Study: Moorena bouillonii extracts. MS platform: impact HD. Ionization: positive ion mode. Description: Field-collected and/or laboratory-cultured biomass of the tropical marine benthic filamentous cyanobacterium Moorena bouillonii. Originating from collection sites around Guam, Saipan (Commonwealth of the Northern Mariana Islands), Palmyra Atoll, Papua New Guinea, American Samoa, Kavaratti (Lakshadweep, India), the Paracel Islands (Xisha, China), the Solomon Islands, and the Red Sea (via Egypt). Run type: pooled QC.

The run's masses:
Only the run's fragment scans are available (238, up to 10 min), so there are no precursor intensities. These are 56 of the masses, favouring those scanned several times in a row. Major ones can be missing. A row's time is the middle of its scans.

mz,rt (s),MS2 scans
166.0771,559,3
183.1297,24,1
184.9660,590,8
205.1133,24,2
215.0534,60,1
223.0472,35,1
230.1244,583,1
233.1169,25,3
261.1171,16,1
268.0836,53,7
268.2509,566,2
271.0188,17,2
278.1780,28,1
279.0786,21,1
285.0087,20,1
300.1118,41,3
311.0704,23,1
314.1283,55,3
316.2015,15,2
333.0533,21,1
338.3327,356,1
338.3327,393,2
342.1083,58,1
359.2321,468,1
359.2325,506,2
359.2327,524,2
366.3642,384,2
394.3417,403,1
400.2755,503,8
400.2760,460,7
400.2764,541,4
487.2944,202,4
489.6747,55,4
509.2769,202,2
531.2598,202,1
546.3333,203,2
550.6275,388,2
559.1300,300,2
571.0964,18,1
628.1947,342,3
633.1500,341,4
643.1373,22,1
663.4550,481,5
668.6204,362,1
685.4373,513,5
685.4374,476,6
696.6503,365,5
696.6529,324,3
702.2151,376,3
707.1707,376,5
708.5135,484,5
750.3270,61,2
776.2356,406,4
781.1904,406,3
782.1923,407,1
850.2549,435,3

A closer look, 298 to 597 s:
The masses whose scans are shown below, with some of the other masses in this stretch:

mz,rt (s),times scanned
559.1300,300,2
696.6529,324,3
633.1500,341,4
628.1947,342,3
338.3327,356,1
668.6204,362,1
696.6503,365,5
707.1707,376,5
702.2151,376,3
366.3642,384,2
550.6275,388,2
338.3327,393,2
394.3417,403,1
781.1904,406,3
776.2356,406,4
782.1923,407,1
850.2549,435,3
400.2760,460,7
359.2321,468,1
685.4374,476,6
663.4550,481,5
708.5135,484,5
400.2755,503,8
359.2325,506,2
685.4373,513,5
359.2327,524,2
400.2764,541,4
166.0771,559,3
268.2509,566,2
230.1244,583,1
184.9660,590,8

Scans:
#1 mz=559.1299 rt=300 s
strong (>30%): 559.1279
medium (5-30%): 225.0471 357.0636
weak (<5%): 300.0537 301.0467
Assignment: Tentative composition C26H25ClN6NaO3S+. A better scan would help confirm this.
Structure candidates for C26H25ClN6O3S [M+Na]+, most likely first: N#CCCN(C1CCCC1)S(=O)(=O)c1ccc(Nc2ncc3c(n2)-c2ccc(Cl)cc2NC(=O)C3)cc1 0.08; [C-]#[N+]CCN(C1CCCC1)S(=O)(=O)c1ccc(Nc2ncc3c(n2)-c2ccc(Cl)cc2NC(=O)C3)cc1 0.03; none of these 0.89

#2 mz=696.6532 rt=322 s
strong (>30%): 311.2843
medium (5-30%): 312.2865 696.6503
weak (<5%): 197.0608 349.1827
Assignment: Tentative composition C43H86NO5+. A better scan would help confirm this.

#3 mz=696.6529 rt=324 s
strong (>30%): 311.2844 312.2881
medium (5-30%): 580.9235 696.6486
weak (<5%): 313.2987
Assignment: Tentative composition C43H86NO5+. A better scan would help confirm this.

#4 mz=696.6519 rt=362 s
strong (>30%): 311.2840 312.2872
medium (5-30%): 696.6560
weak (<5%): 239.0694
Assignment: Tentative composition C43H86NO5+.

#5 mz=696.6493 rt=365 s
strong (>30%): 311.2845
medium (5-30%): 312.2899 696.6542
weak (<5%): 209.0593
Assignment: Tentative composition C43H86NO5+. A better scan would help confirm this.

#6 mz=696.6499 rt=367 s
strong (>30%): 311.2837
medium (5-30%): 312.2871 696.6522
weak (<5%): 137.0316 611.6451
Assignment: Tentative composition C43H86NO5+. A better scan would help confirm this.

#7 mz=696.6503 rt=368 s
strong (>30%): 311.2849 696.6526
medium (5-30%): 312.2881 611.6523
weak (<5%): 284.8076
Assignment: Tentative composition C43H86NO5+. A better scan would help confirm this.

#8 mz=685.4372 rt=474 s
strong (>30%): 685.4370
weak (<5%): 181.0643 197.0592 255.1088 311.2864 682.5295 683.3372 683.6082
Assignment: Composition C42H63NaO4P+; not identified further. Another ion of the same compound would help confirm this.

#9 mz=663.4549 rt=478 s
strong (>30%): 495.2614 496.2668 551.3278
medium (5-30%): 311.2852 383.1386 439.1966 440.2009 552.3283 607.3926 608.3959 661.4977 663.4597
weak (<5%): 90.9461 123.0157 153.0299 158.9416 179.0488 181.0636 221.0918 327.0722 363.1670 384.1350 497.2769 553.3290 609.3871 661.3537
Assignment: Composition C42H64O4P+; not identified further. A better scan would help confirm this.

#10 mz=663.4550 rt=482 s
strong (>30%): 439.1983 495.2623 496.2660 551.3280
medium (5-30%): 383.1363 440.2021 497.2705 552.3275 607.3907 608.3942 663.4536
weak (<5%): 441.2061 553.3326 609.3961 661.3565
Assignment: Composition C42H64O4P+; not identified further. A better scan would help confirm this.

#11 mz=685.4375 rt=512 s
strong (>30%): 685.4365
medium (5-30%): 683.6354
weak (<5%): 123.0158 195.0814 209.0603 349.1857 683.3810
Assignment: Composition C42H63NaO4P+; not identified further. Another ion of the same compound would help confirm this.

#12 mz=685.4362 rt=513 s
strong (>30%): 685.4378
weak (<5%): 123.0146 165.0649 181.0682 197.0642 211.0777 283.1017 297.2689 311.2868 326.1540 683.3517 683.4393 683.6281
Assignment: Composition C42H63NaO4P+; not identified further. Another ion of the same compound would help confirm this.

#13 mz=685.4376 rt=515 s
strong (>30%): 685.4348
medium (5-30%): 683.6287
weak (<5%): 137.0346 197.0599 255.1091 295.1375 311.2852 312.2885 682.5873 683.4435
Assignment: Composition C42H63NaO4P+; not identified further. Another ion of the same compound would help confirm this.

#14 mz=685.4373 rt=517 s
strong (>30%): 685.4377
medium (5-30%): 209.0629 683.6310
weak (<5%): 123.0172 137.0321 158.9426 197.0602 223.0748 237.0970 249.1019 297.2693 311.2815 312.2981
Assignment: Composition C42H63NaO4P+; not identified further. Another ion of the same compound would help confirm this.

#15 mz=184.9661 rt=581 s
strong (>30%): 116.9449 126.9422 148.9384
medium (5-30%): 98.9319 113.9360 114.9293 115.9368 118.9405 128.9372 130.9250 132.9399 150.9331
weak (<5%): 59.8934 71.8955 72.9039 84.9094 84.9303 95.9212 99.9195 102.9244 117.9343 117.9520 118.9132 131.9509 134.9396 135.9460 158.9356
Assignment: Reads as inorganic or metal-containing ion.

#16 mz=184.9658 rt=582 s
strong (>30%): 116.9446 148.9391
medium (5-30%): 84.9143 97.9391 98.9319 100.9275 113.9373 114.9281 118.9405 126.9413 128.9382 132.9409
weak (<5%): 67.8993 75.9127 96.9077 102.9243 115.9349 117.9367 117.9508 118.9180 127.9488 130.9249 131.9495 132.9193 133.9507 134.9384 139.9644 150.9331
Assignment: Reads as inorganic or metal-containing ion.

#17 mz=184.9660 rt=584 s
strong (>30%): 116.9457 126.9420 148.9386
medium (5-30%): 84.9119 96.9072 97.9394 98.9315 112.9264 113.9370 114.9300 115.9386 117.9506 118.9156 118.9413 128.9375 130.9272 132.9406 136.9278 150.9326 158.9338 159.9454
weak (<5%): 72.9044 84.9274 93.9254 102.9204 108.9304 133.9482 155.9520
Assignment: Reads as inorganic or metal-containing ion.

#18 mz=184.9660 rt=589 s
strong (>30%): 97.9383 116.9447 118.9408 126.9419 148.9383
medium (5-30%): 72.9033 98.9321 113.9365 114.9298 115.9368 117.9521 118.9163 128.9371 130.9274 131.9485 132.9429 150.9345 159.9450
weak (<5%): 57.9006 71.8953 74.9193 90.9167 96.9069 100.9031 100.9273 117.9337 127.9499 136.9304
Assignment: Reads as inorganic or metal-containing ion.

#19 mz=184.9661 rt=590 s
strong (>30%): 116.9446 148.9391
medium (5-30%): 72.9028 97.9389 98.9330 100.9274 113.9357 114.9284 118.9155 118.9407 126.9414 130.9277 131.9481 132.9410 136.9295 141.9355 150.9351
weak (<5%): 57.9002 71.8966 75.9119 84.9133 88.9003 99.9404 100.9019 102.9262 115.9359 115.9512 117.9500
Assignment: Reads as inorganic or metal-containing ion.

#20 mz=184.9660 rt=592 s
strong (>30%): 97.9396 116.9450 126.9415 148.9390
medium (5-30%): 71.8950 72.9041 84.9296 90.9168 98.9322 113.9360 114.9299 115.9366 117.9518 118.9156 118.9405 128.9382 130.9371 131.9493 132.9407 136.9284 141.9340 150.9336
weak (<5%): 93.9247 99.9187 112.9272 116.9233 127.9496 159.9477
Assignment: Reads as inorganic or metal-containing ion.

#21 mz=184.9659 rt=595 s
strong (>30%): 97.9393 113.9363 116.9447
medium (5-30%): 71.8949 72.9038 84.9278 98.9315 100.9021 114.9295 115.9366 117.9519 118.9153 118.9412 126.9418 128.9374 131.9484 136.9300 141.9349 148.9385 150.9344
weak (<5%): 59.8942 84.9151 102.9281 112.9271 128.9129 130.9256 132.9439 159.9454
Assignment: Reads as inorganic or metal-containing ion.

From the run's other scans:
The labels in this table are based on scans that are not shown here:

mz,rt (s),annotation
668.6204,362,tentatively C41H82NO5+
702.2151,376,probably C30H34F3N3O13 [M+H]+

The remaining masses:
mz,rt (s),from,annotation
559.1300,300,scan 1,tentatively C26H25ClN6NaO3S+
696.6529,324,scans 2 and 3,tentatively C43H86NO5+
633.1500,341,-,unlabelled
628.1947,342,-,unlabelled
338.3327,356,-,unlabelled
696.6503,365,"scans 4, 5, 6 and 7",tentatively C43H86NO5+
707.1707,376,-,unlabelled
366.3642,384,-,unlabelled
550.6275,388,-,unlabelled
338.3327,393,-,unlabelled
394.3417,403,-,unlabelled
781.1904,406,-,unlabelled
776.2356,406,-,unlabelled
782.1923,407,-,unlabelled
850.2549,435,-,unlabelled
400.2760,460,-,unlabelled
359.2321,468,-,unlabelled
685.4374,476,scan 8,probably C42H63NaO4P+
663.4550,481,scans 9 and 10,probably C42H64O4P+
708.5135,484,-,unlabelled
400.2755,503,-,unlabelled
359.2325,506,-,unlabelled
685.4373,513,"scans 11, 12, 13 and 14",probably C42H63NaO4P+
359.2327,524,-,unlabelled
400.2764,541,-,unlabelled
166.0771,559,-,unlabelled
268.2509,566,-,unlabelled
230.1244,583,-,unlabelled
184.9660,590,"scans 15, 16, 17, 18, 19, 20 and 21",probably an inorganic or metal-containing ion